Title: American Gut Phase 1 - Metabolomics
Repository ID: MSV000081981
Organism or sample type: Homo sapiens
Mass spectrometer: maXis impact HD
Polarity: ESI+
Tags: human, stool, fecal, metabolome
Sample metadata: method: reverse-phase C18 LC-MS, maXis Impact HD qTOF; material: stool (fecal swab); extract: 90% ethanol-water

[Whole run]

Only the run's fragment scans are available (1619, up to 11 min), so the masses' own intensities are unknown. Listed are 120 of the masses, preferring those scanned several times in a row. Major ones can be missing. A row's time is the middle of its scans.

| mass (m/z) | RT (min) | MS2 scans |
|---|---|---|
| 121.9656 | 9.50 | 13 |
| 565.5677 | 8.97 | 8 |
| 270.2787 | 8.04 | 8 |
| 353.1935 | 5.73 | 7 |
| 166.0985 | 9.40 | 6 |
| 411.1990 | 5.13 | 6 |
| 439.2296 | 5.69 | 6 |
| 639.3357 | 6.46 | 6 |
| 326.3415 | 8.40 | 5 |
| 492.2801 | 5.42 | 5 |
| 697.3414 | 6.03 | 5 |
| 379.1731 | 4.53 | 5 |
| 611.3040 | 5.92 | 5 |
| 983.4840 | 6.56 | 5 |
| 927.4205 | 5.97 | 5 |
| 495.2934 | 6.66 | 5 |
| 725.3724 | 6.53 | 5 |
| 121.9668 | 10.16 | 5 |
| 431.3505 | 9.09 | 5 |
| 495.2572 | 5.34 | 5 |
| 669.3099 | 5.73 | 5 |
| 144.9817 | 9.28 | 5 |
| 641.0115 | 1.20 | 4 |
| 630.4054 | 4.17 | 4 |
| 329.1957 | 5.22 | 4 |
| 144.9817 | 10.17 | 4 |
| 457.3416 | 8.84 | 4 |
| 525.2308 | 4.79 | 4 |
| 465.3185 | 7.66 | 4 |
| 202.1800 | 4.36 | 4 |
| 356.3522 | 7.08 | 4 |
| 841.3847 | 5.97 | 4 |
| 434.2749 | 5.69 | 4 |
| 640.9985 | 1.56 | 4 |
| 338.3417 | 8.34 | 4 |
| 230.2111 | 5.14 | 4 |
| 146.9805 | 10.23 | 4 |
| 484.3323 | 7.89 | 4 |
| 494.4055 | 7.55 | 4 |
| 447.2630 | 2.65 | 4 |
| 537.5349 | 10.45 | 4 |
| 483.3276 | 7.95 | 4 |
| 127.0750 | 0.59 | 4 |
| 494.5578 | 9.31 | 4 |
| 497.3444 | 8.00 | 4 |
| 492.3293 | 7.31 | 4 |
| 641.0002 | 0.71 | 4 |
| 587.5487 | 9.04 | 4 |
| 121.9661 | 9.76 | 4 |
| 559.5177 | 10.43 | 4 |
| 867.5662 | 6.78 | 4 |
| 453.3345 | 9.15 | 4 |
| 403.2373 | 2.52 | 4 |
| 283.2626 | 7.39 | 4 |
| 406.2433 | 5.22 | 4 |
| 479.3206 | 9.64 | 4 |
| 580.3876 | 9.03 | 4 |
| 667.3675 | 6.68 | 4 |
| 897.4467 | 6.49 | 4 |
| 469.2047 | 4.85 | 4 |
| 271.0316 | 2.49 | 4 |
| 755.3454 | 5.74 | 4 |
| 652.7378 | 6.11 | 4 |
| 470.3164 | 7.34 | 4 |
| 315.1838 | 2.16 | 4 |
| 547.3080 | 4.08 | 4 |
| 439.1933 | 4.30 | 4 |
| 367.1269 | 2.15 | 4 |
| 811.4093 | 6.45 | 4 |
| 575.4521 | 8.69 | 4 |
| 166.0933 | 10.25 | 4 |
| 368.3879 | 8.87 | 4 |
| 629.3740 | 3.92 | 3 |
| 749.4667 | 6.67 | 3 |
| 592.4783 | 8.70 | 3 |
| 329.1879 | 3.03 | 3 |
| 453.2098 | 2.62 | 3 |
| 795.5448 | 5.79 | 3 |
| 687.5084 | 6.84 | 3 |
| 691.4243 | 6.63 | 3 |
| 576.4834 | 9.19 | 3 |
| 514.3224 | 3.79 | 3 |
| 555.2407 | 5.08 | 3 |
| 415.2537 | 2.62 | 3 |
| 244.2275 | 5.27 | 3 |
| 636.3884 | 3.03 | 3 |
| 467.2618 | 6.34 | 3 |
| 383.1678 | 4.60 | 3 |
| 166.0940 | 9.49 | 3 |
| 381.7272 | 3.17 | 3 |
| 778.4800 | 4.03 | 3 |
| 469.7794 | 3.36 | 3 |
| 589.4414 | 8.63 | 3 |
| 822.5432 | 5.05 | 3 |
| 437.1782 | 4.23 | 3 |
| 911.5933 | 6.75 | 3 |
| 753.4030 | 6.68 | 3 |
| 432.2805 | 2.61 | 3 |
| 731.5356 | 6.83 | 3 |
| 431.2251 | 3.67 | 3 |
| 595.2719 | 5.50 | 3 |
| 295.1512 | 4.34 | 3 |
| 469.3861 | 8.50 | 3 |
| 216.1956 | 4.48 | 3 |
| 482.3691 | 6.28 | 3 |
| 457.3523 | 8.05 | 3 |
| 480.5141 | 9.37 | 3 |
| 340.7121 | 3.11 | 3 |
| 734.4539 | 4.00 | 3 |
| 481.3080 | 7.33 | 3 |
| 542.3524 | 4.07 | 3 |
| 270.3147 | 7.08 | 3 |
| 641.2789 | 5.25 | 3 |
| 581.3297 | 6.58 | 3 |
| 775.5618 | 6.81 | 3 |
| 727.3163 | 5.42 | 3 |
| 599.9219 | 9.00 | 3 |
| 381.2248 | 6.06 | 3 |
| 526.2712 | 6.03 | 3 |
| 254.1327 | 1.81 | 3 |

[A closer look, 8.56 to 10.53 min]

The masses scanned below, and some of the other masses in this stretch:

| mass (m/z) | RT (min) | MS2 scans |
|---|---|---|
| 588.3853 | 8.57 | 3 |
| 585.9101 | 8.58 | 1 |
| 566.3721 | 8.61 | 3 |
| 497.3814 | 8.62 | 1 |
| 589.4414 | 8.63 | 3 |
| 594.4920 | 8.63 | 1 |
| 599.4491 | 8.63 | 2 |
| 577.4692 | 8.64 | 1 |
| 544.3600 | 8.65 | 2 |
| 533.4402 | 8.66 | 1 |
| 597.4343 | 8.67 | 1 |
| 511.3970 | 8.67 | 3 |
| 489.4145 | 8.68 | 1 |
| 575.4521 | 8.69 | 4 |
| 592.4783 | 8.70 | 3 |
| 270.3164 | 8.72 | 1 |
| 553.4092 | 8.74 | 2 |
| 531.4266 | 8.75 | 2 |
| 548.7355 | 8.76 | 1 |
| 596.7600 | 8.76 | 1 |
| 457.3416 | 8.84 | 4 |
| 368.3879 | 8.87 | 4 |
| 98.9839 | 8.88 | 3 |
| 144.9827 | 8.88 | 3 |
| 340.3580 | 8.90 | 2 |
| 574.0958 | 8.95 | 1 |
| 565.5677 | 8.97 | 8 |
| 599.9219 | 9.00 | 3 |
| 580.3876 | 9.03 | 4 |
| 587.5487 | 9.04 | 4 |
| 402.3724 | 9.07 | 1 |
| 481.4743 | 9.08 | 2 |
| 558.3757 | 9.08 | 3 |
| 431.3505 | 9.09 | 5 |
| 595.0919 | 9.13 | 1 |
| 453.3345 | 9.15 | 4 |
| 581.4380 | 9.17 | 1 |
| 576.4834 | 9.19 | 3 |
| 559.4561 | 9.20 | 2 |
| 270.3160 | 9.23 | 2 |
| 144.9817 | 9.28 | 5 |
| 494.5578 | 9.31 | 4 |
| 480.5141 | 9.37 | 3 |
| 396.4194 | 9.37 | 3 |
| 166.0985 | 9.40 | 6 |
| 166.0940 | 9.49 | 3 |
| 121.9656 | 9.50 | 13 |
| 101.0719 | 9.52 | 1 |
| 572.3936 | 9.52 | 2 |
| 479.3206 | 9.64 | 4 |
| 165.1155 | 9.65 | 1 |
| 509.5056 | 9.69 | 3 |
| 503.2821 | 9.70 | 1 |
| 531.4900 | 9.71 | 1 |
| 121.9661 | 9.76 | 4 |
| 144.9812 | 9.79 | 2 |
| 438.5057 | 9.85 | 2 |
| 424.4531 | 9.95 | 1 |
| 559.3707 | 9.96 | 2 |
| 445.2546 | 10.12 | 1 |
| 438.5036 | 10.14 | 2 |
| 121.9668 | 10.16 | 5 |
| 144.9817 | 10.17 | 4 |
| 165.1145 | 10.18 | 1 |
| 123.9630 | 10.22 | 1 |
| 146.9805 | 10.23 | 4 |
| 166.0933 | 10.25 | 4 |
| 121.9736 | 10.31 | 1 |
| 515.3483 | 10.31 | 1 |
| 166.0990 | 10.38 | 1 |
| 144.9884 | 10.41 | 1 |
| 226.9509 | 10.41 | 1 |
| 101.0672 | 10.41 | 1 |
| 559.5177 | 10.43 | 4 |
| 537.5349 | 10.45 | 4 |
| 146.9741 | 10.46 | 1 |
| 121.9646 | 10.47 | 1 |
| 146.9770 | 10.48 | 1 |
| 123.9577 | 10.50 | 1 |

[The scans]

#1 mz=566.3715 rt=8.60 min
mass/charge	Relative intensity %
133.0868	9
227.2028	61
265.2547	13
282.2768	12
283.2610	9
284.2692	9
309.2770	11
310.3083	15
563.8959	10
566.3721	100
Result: No formula scored well. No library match.

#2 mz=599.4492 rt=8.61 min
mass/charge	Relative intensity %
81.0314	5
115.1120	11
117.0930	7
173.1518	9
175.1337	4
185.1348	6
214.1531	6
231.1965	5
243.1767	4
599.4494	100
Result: Ion formula probably C32H64NaO8+. This ion alone may not settle the call.

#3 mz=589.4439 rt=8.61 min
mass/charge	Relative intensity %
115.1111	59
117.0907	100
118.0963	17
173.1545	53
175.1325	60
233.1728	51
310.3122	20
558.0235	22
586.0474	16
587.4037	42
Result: Ion formula probably C36H61O6+. A better scan would help confirm this.

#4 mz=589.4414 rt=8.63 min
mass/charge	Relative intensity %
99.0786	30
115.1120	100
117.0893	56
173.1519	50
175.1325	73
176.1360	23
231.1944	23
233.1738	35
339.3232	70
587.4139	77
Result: By mass alone: 115.1120 C7H15O+. No formula scored well. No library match.

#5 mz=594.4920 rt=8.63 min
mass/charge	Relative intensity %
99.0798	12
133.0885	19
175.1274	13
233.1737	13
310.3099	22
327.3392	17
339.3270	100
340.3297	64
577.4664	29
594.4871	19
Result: Neutral losses: NH3 to 577.4664. No formula scored well. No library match.

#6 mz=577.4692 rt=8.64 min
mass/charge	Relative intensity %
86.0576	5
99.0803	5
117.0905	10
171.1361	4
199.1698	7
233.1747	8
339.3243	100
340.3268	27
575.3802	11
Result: C32H65O8+; most likely C32H64O8 as [M+H]+. No structure assigned.
Possible structures for C32H64O8 [M+H]+ (probability):
- 11% CCCCCCCCCCCCCCCCCC(=O)OCCCCOCCOCCOCCOCCOCCO
- 10% CCCCCCCCCCCCCCCCCCCC(=O)OCCOCCOCCOCCOCCOCCO (in silico)
- 79% other
Annotated peaks:
- 339.3243 C22H43O2+
- 233.1747 C12H25O4+
- 199.1698 C12H23O2+
- 117.0905 C6H13O2+
- 99.0803 C6H11O+

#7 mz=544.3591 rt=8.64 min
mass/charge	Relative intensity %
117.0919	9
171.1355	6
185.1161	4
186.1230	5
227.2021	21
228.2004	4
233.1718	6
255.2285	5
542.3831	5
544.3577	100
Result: No formula scored well. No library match.

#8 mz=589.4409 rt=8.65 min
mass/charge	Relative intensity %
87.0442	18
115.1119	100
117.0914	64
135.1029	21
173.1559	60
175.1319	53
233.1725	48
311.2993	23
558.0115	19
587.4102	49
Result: By mass alone: 117.0914 C6H13O2+, 115.1119 C7H15O+, 87.0442 C4H7O2+. No formula scored well. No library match.

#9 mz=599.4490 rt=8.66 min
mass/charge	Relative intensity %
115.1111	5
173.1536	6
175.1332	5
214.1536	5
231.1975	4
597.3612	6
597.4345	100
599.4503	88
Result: Comes out with scan 6, and the two masses fit one molecule, C32H64O8, as [M+H]+ there and [M+Na]+ here. That would make the ion C32H64NaO8+.

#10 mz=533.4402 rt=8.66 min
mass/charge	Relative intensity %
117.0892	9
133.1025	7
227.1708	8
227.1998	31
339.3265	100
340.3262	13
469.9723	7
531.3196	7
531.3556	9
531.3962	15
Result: Ion formula probably C30H61O7+.
Annotated peaks:
- 339.3265 C22H43O2+
- 227.1998 C14H27O2+

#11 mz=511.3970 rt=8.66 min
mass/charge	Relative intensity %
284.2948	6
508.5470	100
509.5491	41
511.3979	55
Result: Ion formula probably C28H56NaO6+. A better scan would help confirm this. Much of the strong signal is not assigned to this ion.

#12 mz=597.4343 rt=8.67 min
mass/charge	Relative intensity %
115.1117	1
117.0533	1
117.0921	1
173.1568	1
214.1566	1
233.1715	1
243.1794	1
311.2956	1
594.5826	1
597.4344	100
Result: Ion formula probably C32H62NaO8+. This ion alone may not settle the call.

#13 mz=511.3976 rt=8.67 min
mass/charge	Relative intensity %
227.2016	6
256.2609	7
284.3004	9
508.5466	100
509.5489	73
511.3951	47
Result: Ion formula probably C28H56NaO6+. A better scan would help confirm this. Much of the strong signal is not assigned to this ion.

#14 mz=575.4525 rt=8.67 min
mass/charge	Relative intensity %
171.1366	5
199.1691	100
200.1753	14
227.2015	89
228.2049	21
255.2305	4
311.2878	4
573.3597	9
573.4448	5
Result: Likely CCCCCCCCCCCC(=O)OCCOCCOCCOCCOCCOC(=O)CCCCCCCCC or a close isomer (C32H62O8, [M+H]+).
Annotated peaks:
- 255.2305 C16H31O2+
- 227.2015 C14H27O2+
- 199.1691 C12H23O2+
- 171.1366 C10H19O2+

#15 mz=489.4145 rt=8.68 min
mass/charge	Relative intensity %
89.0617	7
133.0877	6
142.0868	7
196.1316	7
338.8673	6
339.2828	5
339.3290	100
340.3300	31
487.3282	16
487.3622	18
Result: Ion formula probably C28H57O6+. A better scan would help confirm this.

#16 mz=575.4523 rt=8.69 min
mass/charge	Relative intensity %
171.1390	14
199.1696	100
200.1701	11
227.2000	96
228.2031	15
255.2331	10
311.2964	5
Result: Ion formula probably C32H63O8+. A better scan would help confirm this.
Annotated peaks:
- 227.2000 C14H27O2+
- 199.1696 C12H23O2+

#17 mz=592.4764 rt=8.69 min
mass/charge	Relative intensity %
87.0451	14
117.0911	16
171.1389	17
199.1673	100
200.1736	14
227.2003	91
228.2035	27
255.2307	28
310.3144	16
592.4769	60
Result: Elutes with scan 14, and together they fit one molecule, C32H62O8, as [M+H]+ there and [M+NH4]+ here. That would make the ion C32H66NO8+.

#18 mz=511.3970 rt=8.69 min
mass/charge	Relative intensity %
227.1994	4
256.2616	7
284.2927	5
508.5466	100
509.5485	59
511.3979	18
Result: Ion formula probably C28H56NaO6+. A better scan would help confirm this. Much of the strong signal is not assigned to this ion.

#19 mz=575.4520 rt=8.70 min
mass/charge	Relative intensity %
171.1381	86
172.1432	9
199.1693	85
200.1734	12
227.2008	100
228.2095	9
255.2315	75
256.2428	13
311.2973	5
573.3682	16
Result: Ion formula probably C32H63O8+.
Possible structures for C32H62O8 [M+H]+ (probability):
- 16% CCCCCCCCCCCCCC(=O)OCCOCCOCCOCCOCCOC(=O)CCCCCCC (in silico)
- 84% other
Annotated peaks:
- 255.2315 C16H31O2+
- 227.2008 C14H27O2+
- 199.1693 C12H23O2+
- 171.1381 C10H19O2+

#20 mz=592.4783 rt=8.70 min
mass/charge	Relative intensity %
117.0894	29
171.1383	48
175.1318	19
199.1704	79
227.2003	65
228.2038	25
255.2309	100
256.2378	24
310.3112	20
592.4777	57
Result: Comes out with scan 14, and the two masses fit one molecule, C32H62O8, as [M+H]+ there and [M+NH4]+ here. The ion is then C32H66NO8+.
Annotated peaks:
- 592.4777 precursor
- 310.3112 C20H40NO+
- 255.2309 C16H31O2+
- 227.2003 C14H27O2+
- 175.1318 C9H19O3+
- 171.1383 C10H19O2+

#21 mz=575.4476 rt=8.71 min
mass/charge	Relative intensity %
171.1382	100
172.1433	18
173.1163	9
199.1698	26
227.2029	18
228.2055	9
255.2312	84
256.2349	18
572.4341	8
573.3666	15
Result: Ion formula probably C32H63O8+. A better scan would help confirm this.
Annotated peaks:
- 255.2312 C16H31O2+
- 199.1698 C12H23O2+
- 173.1163 C9H17O3+
- 171.1382 C10H19O2+

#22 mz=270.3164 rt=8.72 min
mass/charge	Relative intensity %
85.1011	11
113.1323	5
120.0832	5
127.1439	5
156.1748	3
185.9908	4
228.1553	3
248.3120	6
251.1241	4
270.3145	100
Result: The ion is C18H40N+.

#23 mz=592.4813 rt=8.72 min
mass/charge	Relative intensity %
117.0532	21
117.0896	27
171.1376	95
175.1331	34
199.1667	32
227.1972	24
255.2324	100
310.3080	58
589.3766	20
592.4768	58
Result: Comes out with scan 14, and together they fit one molecule, C32H62O8, as [M+H]+ there and [M+NH4]+ here. That would make the ion C32H66NO8+.

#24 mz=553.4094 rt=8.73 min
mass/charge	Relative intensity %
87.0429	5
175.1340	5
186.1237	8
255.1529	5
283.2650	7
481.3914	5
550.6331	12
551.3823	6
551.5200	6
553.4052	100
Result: Ion formula probably C30H58NaO7+. A better scan would help confirm this.

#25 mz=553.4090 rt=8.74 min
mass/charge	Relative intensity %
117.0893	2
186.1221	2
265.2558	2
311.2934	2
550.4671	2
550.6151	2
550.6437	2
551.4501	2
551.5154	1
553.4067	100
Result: Ion formula probably C30H58NaO7+. A better scan would help confirm this.

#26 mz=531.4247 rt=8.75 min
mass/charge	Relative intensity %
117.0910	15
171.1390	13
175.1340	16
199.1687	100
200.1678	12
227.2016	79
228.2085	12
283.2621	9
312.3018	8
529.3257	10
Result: Ion formula probably C30H59O7+. A better scan would help confirm this.
Annotated peaks:
- 283.2621 C18H35O2+
- 199.1687 C12H23O2+
- 117.0910 C6H13O2+

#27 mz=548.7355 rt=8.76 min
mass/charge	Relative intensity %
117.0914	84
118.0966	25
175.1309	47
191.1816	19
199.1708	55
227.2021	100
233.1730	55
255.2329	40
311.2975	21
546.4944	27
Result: By mass alone: 117.0914 C6H13O2+. No formula scored well. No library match.

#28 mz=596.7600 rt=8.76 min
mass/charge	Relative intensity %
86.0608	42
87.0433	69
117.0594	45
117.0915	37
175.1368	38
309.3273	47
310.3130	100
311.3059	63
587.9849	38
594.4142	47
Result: By mass alone: 117.0915 C6H13O2+, 87.0433 C4H7O2+, 86.0608 C4H8NO+. No formula scored well. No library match.

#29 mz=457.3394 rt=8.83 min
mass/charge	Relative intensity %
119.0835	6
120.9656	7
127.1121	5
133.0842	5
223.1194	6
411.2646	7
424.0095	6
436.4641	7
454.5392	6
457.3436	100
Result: Ion formula probably C28H45N2O3+. A better scan would help confirm this.

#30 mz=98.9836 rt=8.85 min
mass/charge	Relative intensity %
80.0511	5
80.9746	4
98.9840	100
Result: Ion formula probably CH4ClO3+. A better scan would help confirm this.

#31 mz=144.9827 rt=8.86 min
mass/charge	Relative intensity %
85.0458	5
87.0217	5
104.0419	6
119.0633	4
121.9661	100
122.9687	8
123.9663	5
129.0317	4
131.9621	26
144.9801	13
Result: Likely inorganic or metal-containing ion.

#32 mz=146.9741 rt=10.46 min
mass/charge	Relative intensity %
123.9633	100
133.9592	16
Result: Likely inorganic or metal-containing ion.

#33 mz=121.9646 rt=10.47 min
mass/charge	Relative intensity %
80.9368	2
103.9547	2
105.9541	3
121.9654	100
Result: Likely inorganic or metal-containing ion.

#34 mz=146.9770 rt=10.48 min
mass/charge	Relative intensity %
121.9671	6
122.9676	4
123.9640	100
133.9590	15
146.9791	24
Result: Likely inorganic or metal-containing ion.

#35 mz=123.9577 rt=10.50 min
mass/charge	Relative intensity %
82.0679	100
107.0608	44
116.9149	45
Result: Likely inorganic or metal-containing ion. A better scan would help confirm this.

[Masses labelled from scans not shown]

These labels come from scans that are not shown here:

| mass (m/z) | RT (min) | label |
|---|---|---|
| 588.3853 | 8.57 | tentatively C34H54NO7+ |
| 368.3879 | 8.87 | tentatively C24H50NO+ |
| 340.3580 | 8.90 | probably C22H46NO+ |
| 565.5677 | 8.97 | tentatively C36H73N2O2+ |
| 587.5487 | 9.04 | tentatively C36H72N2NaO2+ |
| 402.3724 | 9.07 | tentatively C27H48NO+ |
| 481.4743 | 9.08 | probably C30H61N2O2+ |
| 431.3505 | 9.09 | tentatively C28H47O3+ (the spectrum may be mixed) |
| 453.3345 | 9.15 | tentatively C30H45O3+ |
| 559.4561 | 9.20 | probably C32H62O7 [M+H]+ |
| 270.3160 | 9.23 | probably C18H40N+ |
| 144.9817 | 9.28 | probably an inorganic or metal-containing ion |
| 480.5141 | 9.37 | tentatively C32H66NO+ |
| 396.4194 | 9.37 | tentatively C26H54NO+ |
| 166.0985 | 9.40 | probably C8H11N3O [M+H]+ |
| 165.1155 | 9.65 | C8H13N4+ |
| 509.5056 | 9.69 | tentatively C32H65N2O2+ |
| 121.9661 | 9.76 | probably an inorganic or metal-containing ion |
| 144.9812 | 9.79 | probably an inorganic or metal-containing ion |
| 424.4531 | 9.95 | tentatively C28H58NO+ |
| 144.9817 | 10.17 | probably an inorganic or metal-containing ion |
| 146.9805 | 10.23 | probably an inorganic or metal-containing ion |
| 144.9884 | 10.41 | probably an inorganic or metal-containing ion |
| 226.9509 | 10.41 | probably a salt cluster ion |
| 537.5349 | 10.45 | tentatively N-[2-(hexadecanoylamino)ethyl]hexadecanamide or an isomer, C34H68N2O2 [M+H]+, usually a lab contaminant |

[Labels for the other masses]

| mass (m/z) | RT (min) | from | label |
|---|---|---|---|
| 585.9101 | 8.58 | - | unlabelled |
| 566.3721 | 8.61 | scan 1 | unlabelled |
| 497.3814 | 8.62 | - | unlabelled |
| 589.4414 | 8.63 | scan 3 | tentatively C36H61O6+ |
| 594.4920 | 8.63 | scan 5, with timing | probably [M+NH4]+ of the molecule that gives 577.4692 (C32H64O8) |
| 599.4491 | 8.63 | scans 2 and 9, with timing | probably [M+Na]+ of the molecule that gives 577.4692 (C32H64O8) |
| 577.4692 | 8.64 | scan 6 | probably C32H64O8 [M+H]+ |
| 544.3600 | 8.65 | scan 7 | unlabelled |
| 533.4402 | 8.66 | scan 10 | tentatively C30H61O7+ |
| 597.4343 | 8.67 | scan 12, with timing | probably [M+Na]+ of the molecule that gives 575.4521 (C32H62O8), usually a lab contaminant |
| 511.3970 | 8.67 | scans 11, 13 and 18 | tentatively C28H56NaO6+ (the spectrum may be mixed) |
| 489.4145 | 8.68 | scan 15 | tentatively C28H57O6+ |
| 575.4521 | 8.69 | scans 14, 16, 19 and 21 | likely CCCCCCCCCCCC(=O)OCCOCCOCCOCCOCCOC(=O)CCCCCCCCC or an isomer, C32H62O8 [M+H]+, usually a lab contaminant |
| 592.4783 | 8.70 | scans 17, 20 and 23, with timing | probably [M+NH4]+ of the molecule that gives 575.4521 (C32H62O8), usually a lab contaminant |
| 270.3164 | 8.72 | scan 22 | probably C18H40N+ |
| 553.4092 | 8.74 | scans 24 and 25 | tentatively C30H58NaO7+ |
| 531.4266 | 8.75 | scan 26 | tentatively C30H59O7+ |
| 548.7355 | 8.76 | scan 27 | unlabelled |
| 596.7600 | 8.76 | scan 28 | unlabelled |
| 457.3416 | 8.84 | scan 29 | tentatively C28H45N2O3+ |
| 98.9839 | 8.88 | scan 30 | tentatively CH4ClO3+ |
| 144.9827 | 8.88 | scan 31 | probably an inorganic or metal-containing ion |
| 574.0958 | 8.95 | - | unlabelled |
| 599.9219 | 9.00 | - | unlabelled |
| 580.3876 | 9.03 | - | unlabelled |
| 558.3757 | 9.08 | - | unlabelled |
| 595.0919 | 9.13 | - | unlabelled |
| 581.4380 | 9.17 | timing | probably [M+Na]+ of the molecule that gives 559.4561 (C32H62O7) |
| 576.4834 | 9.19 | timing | probably [M+NH4]+ of the molecule that gives 559.4561 (C32H62O7) |
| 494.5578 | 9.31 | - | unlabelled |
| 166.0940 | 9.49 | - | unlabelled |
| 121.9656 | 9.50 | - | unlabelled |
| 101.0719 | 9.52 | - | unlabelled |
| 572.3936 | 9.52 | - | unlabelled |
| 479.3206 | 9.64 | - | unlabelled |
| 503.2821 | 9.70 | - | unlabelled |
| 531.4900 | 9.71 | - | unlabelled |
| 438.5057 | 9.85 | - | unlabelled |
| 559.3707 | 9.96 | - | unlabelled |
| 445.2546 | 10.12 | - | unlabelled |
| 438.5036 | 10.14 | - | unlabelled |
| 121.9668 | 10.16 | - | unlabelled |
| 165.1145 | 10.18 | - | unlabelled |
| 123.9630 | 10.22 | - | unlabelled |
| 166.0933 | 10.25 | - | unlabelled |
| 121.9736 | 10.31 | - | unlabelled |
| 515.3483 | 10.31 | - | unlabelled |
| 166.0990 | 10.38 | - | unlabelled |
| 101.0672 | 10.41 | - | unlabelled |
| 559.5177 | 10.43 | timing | probably [M+Na]+ of the molecule that gives 537.5349 (tentatively N-[2-(hexadecanoylamino)ethyl]hexadecanamide or an isomer), usually a lab contaminant |
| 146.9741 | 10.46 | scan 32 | probably an inorganic or metal-containing ion |
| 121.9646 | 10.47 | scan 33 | probably an inorganic or metal-containing ion |
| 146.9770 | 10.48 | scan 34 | probably an inorganic or metal-containing ion |
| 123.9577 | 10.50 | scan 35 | probably an inorganic or metal-containing ion |

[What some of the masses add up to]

- At 8.64 min, 3 masses probably come from one molecule, C32H64O8: 577.4692 [M+H]+, 599.4491 [M+Na]+ and 594.4920 [M+NH4]+.
- At 8.69 min, 3 masses probably come from one molecule, likely CCCCCCCCCCCC(=O)OCCOCCOCCOCCOCCOC(=O)CCCCCCCCC or an isomer (C32H62O8), usually a lab contaminant: 575.4521 [M+H]+, 597.4343 [M+Na]+ and 592.4783 [M+NH4]+.
- At 9.20 min, 3 masses probably come from one molecule, C32H62O7: 559.4561 [M+H]+, 581.4380 [M+Na]+ and 576.4834 [M+NH4]+.
- At 10.45 min, 2 masses probably come from one molecule, tentatively N-[2-(hexadecanoylamino)ethyl]hexadecanamide or an isomer (C34H68N2O2), usually a lab contaminant: 537.5349 [M+H]+ and 559.5177 [M+Na]+.